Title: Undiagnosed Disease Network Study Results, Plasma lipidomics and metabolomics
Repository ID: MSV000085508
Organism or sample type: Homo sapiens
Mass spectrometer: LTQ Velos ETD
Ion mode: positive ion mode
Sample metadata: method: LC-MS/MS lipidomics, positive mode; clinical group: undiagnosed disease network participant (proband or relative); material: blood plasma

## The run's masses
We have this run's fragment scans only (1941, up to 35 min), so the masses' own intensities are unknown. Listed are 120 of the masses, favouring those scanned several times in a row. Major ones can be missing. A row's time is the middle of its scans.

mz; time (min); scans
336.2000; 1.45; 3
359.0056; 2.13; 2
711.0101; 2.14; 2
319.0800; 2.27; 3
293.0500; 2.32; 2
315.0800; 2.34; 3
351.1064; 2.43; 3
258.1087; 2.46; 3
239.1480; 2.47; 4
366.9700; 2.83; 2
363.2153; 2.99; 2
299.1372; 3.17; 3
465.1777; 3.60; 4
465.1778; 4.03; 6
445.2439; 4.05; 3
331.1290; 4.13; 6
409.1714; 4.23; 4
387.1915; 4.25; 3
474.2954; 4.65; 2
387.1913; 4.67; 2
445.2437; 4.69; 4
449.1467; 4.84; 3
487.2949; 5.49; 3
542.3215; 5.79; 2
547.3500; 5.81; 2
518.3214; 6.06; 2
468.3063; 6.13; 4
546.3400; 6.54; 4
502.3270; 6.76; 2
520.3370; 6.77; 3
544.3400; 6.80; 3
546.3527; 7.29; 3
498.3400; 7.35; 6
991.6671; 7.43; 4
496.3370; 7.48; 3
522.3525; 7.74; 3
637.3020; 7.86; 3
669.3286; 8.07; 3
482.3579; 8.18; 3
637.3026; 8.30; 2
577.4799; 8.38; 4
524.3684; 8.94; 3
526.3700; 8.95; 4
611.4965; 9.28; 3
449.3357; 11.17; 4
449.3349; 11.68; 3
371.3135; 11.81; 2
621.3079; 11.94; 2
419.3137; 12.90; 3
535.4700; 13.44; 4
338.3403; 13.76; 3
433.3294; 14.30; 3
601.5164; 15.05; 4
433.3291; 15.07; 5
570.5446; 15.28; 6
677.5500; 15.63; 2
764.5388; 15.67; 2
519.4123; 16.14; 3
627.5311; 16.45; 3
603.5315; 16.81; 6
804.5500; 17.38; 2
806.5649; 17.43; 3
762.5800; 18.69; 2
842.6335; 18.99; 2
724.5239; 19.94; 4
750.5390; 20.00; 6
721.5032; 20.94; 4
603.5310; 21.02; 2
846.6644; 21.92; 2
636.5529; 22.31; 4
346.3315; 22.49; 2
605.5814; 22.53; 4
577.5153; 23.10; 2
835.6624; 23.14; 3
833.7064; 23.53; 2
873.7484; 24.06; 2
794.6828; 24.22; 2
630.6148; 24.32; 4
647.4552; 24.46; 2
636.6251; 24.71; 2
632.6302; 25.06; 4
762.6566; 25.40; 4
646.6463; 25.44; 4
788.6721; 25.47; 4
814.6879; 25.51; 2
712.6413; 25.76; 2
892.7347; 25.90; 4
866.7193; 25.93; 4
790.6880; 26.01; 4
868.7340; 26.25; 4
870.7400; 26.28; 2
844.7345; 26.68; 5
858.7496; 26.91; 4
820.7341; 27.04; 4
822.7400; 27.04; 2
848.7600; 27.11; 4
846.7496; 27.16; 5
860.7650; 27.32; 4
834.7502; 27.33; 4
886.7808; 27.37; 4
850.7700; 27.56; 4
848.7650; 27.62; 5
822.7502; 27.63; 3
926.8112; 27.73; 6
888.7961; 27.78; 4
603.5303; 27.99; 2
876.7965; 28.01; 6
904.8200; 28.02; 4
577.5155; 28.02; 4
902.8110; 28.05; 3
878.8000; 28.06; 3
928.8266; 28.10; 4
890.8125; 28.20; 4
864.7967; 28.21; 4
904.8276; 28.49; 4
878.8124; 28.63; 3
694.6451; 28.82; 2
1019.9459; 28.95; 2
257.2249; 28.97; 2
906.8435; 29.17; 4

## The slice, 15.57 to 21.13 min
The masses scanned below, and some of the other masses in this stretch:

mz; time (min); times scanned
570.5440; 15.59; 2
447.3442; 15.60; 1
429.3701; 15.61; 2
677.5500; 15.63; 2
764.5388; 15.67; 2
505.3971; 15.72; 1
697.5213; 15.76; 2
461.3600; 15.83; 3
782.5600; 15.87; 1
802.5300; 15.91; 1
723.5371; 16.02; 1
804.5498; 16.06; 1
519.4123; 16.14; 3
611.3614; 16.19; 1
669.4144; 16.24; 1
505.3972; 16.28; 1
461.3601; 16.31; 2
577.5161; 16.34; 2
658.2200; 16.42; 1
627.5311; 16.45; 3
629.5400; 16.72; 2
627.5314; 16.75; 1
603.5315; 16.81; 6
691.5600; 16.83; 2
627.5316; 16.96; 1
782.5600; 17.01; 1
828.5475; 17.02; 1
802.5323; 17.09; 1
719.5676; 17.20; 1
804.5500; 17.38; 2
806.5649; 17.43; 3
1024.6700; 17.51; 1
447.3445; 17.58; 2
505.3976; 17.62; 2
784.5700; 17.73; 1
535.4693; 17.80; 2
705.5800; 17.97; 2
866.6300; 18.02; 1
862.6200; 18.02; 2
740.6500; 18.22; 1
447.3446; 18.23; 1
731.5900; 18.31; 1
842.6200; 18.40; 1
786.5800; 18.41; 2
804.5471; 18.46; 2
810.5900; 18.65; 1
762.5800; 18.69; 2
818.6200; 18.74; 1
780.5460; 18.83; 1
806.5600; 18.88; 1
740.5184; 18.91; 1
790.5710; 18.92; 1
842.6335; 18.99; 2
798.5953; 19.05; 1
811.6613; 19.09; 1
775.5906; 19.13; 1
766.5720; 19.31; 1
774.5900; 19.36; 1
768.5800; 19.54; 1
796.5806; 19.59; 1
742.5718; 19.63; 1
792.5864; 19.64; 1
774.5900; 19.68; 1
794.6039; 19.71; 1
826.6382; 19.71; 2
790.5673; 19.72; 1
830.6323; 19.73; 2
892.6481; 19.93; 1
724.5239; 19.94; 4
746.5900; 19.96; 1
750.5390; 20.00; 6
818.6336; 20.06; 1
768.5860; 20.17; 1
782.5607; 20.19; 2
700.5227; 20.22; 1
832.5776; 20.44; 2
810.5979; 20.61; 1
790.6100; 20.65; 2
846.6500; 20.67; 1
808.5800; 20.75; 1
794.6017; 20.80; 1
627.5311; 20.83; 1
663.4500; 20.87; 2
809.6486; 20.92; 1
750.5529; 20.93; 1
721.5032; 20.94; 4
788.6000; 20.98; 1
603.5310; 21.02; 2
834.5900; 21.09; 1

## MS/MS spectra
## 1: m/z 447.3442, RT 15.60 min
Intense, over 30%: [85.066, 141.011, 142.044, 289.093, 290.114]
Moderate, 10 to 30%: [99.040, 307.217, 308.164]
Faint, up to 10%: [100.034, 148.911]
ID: Tentative composition C28H47O4+. A better scan would help confirm this. Some main peaks are unassigned, so the spectrum may be mixed.

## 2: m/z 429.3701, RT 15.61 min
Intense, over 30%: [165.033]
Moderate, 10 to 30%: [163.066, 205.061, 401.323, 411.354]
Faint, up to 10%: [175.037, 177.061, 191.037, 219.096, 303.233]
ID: Ion formula C29H49O2+; adduct and structure open. A better scan would help confirm this.

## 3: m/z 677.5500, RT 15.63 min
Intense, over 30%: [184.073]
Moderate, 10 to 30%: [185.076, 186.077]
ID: Reads as inorganic or metal-containing ion. A better scan would help confirm this.

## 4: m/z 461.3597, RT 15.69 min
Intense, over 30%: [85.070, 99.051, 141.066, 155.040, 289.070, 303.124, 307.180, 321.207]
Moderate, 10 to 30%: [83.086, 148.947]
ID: Tentative composition C29H49O4+. A better scan would help confirm this. Some main peaks are unassigned, so the spectrum may be mixed.

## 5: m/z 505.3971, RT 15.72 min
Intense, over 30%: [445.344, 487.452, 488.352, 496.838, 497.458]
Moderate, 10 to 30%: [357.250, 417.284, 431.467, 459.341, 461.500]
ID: Tentative composition C30H53N2O4+. A better scan would help confirm this. Some main peaks are unassigned, so the spectrum may be mixed.

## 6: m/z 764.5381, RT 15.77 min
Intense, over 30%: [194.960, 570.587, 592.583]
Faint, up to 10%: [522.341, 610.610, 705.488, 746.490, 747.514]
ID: Tentative composition C40H79NO10P+. A better scan would help confirm this.

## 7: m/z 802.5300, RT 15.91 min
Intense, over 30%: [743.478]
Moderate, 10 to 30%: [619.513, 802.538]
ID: Ion formula C44H78NNaO8P+; adduct and structure open. A better scan would help confirm this. Some main peaks are unassigned, so the spectrum may be mixed.

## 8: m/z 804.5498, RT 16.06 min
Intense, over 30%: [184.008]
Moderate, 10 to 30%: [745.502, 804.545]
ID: Tentative composition C46H79NO8P+. A better scan would help confirm this.

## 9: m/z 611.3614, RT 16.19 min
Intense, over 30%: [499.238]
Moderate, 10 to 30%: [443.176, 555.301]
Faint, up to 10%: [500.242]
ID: Tentative composition C40H52O3P+.
Fragment ions:
443.176: C28H28O3P+
499.238: C32H36O3P+
555.301: C36H44O3P+
Possible structures for C40H51O3P [M+H]+ (probability):
CC(C)(C)c1ccc(OP(Oc2ccc(-c3ccccc3)cc2)Oc2ccc(C(C)(C)C)cc2C(C)(C)C)c(C(C)(C)C)c1 (in silico) (0.10)
something else (0.90)

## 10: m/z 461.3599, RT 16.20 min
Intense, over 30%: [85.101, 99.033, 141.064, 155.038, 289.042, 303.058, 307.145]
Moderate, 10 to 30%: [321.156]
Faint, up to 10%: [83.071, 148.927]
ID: Tentative composition C29H49O4+. A better scan would help confirm this. Some main peaks are unassigned, so the spectrum may be mixed.

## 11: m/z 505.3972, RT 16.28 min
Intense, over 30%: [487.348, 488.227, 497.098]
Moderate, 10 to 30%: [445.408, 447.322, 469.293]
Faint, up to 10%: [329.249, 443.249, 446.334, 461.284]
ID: Tentative composition C30H53N2O4+. A better scan would help confirm this. Some main peaks are unassigned, so the spectrum may be mixed.

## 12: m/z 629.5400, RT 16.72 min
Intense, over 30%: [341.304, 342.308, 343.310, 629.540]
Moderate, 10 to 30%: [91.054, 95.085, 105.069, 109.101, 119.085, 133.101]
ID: By mass alone: 133.101 C10H13+, 119.085 C9H11+, 109.101 C8H13+, 105.069 C8H9+, 95.085 C7H11+, 91.054 C7H7+.

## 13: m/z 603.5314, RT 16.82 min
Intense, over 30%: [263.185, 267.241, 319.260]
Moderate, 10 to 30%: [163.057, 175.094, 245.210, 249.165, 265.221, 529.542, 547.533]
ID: Tentative composition C39H71O4+. A better scan would help confirm this.

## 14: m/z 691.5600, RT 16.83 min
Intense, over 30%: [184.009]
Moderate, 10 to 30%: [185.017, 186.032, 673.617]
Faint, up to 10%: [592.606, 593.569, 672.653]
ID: Reads as inorganic or metal-containing ion. A better scan would help confirm this.

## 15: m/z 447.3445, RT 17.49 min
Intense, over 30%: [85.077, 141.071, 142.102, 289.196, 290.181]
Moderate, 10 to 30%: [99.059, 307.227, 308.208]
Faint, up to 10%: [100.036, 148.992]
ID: Tentative composition C28H47O4+. A better scan would help confirm this. Some main peaks are unassigned, so the spectrum may be mixed.

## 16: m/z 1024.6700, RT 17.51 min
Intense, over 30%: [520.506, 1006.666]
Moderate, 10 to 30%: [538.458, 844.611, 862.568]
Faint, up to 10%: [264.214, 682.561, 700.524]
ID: Likely formula C52H97NO18 ([M+H]+, ion C52H98NO18+).
Fragment ions:
682.561: C40H76NO7+
844.611: C46H86NO12+
862.568: C41H84NO17+
1006.666: C52H96NO17+
Possible structures for C52H97NO18 [M+H]+ (probability):
CCCCCCCCCCCCCC=CC(O)C(COC1OC(CO)C(OC2OC(CO)C(OC3OC(CO)C(O)C(O)C3O)C(O)C2O)C(O)C1O)NC(=O)CCCCCCCCCCCCCCC (0.27)
iGb3Cer d18:1/16:0, CCCCCCCCCCCCCC=CC(O)C(COC1OC(CO)C(OC2OC(CO)C(O)C(OC3OC(CO)C(O)C(O)C3O)C2O)C(O)C1O)NC(=O)CCCCCCCCCCCCCCC (0.07)
CCCCCCCCCCCCCC=CC(O)C(COC1OC(COC2OC(COC3OC(CO)C(O)C(O)C3O)C(O)C(O)C2O)C(O)C(O)C1O)NC(=O)CCCCCCCCCCCCCCC (0.04)
something else (0.62)

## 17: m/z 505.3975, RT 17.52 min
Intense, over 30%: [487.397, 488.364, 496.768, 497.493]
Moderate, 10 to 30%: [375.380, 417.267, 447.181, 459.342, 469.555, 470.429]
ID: Tentative composition C30H53N2O4+. A better scan would help confirm this. Some main peaks are unassigned, so the spectrum may be mixed.

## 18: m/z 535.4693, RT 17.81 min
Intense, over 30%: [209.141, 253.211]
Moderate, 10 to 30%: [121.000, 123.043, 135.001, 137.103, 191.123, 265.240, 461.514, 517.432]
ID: Ion formula C34H63O4+; adduct and structure open. A better scan would help confirm this.

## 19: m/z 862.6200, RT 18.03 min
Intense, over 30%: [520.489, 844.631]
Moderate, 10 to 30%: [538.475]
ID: Ion formula C46H88NO13+; adduct and structure open. A better scan would help confirm this. Some main peaks are unassigned, so the spectrum may be mixed.

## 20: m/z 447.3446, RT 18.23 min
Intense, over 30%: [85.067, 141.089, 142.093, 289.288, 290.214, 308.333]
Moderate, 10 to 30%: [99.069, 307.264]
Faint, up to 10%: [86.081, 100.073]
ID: Tentative composition C28H47O4+. Some main peaks are unassigned, so the spectrum may be mixed.

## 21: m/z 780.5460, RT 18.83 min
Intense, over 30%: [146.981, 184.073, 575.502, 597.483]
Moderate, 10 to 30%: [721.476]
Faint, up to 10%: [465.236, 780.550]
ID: Likely formula C42H80NO8P ([M+Na]+, ion C42H80NNaO8P+).
Fragment ions:
146.981: C2H5NaO4P+
465.236: C23H39NaO6P+
575.502: C37H67O4+
721.476: C39H71NaO8P+
780.550: precursor

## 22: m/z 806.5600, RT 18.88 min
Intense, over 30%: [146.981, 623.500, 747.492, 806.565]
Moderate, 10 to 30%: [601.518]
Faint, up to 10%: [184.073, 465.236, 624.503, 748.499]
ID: Tentative composition C44H82NNaO8P+.
Fragment ions:
146.981: C2H5NaO4P+
601.518: C39H69O4+
747.492: C41H73NaO8P+
806.565: precursor

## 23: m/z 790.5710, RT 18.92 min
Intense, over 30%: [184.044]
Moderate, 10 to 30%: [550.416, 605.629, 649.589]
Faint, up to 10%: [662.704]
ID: Tentative composition C46H81NO7P+. A better scan would help confirm this.

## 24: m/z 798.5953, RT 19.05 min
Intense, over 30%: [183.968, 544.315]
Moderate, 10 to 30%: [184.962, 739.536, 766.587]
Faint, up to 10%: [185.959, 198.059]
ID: Tentative composition C45H85NO8P+. A better scan would help confirm this.

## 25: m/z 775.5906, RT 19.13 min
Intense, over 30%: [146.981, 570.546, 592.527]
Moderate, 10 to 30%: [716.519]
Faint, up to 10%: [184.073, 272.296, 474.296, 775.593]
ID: Tentative composition C42H84N2O8P+. A better scan would help confirm this.
Fragment ions:
474.296: C24H45NO6P+
592.527: C37H70NO4+
716.519: C39H75NO8P+
775.593: precursor

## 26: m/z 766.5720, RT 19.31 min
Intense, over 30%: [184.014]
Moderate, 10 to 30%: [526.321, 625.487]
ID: Tentative composition C44H81NO7P+. A better scan would help confirm this.

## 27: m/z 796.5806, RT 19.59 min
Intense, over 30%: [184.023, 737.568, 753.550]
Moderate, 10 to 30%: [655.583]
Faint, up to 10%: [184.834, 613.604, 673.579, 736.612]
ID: Tentative composition C45H83NO8P+.
Fragment ions:
184.023: C7H6NO5+
737.568: C43H80NO6P+•

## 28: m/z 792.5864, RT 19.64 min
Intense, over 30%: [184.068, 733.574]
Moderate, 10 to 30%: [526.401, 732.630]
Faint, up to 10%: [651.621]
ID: Tentative composition C46H83NO7P+. Some main peaks are unassigned, so the spectrum may be mixed.

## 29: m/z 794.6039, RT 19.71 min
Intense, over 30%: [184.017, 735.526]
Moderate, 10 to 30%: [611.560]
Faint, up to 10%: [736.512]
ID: Tentative composition C46H85NO7P+. A better scan would help confirm this.

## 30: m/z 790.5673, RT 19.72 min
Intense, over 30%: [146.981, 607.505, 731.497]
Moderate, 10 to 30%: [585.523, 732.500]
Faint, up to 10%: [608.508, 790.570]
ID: Likely formula C44H82NO7P ([M+Na]+, ion C44H82NNaO7P+).
Fragment ions:
146.981: C2H5NaO4P+
585.523: C39H69O3+
731.497: C41H73NaO7P+
790.570: precursor

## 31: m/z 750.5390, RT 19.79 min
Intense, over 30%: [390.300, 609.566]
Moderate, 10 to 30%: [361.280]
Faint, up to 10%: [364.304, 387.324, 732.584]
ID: Ion formula C43H77NO7P+; adduct and structure open. A better scan would help confirm this.

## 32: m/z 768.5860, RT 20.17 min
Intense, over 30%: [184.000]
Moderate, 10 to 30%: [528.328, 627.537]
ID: Probably PC O-36:4, C44H83NO7P, as [M]+.
Fragment ions:
184.000: C3H7NO6P+

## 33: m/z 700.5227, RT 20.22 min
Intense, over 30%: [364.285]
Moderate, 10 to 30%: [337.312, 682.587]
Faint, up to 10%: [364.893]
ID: Tentative composition C39H75NO7P+. A better scan would help confirm this.

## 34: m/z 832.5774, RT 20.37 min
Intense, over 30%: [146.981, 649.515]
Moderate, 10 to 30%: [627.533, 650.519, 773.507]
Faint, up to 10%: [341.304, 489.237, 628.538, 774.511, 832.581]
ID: Tentatively the lipid PC 38:4 (C46H84NO8P, [M+Na]+).
Fragment ions:
146.981: C2H5NaO4P+
341.304: C21H41O3+
489.237: C25H39NaO6P+
627.533: C41H71O4+
773.507: C43H75NaO8P+
832.581: precursor

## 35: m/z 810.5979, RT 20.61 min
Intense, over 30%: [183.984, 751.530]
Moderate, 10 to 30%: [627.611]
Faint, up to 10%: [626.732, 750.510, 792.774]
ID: Tentative composition C46H85NO8P+. A better scan would help confirm this.

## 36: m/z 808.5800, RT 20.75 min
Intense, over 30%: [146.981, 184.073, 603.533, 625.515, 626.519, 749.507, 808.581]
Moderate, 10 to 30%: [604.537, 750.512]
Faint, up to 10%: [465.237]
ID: Tentative composition C44H84NNaO8P+. A better scan would help confirm this.
Fragment ions:
146.981: C2H5NaO4P+
465.237: C23H39NaO6P+
603.533: C39H71O4+
749.507: C41H75NaO8P+
808.581: precursor

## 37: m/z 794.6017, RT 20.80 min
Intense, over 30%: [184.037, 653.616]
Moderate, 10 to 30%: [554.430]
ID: Tentative composition C46H85NO7P+. Class: Glycerophospholipids.
Fragment ions:
184.037: C4H11NO5P+
554.430: C32H61NO4P+

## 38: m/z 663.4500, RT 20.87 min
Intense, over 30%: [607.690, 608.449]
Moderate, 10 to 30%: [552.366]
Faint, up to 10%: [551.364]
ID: Ion formula C42H64O4P+; adduct and structure open. A better scan would help confirm this. Some main peaks are unassigned, so the spectrum may be mixed.

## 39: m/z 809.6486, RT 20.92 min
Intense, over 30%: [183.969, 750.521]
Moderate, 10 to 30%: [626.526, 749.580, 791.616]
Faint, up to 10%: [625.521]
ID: Tentative composition C47H90N2O6P+. A better scan would help confirm this.

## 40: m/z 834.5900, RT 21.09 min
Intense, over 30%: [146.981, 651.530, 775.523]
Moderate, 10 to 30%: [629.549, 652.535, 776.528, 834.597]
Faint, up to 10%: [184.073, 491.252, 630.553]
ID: Tentative composition C46H86NNaO8P+.
Fragment ions:
146.981: C2H5NaO4P+
629.549: C41H73O4+
775.523: C43H77NaO8P+
834.597: precursor

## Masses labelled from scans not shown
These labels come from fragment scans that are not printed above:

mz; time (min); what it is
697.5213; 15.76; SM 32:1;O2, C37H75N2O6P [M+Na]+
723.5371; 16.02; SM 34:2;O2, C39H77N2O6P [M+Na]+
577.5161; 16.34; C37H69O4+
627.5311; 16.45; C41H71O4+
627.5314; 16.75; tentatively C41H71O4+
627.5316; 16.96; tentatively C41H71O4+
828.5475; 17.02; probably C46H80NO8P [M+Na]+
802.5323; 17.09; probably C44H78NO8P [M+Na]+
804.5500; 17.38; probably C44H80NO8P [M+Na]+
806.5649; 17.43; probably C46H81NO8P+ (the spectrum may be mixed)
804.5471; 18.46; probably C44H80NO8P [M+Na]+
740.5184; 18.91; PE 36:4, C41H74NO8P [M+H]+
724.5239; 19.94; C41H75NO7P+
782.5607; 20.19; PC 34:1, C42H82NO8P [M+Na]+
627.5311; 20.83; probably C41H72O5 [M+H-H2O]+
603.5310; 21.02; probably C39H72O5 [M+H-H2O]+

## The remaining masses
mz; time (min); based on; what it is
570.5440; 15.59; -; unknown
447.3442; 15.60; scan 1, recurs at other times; tentatively C28H47O4+ (the spectrum may be mixed) (perhaps background, or a peak's tail)
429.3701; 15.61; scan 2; probably C29H49O2+
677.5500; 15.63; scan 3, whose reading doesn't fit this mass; unknown
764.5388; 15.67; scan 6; tentatively C40H79NO10P+
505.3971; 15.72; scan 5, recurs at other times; tentatively C30H53N2O4+ (the spectrum may be mixed) (perhaps background, or a peak's tail)
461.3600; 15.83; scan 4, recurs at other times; tentatively C29H49O4+ (the spectrum may be mixed) (perhaps background, or a peak's tail)
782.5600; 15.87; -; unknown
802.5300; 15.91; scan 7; probably C44H78NNaO8P+ (the spectrum may be mixed)
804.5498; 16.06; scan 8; tentatively C46H79NO8P+
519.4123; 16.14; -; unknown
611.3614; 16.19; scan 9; tentatively C40H52O3P+
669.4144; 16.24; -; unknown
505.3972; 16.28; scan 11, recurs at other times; tentatively C30H53N2O4+ (the spectrum may be mixed) (perhaps background, or a peak's tail)
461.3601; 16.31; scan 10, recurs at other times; tentatively C29H49O4+ (the spectrum may be mixed) (perhaps background, or a peak's tail)
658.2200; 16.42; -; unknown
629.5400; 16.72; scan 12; unknown
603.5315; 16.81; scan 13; tentatively C39H71O4+
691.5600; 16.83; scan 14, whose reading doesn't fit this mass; unknown
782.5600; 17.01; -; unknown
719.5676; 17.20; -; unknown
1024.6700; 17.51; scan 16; probably C52H97NO18 [M+H]+
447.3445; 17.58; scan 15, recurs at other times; tentatively C28H47O4+ (the spectrum may be mixed) (perhaps background, or a peak's tail)
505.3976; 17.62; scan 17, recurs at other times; tentatively C30H53N2O4+ (the spectrum may be mixed) (perhaps background, or a peak's tail)
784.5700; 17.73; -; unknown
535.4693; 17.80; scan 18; probably C34H63O4+
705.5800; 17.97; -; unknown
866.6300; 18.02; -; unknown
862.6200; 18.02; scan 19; probably C46H88NO13+ (the spectrum may be mixed)
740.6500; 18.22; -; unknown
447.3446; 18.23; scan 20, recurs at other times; tentatively C28H47O4+ (the spectrum may be mixed) (perhaps background, or a peak's tail)
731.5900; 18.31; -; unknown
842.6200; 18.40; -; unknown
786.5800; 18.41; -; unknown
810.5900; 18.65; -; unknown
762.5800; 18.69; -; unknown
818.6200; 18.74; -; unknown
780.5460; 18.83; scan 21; probably C42H80NO8P [M+Na]+
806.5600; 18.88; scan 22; tentatively C44H82NNaO8P+
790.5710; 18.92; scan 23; tentatively C46H81NO7P+
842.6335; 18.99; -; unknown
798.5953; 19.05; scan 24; tentatively C45H85NO8P+
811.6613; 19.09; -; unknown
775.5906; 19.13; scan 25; tentatively C42H84N2O8P+
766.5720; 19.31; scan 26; tentatively C44H81NO7P+
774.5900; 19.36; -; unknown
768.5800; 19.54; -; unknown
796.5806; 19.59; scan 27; tentatively C45H83NO8P+
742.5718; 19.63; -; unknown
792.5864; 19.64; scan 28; tentatively C46H83NO7P+ (the spectrum may be mixed)
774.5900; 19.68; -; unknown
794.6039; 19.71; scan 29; tentatively C46H85NO7P+
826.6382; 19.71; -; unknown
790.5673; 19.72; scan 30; probably C44H82NO7P [M+Na]+
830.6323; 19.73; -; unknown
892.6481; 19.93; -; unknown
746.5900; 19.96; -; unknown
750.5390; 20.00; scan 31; probably C43H77NO7P+
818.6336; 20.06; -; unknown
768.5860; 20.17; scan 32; likely PC O-36:4, C44H83NO7P [M]+
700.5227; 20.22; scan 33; tentatively C39H75NO7P+
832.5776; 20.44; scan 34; tentatively PC 38:4, C46H84NO8P [M+Na]+
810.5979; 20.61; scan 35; tentatively C46H85NO8P+
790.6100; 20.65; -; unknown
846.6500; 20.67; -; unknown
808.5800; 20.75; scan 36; tentatively C44H84NNaO8P+
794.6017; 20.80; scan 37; tentatively C46H85NO7P+
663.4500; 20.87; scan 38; probably C42H64O4P+ (the spectrum may be mixed)
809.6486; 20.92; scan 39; tentatively C47H90N2O6P+
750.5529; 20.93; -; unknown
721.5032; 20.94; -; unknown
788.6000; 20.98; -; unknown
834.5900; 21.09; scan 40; tentatively C46H86NNaO8P+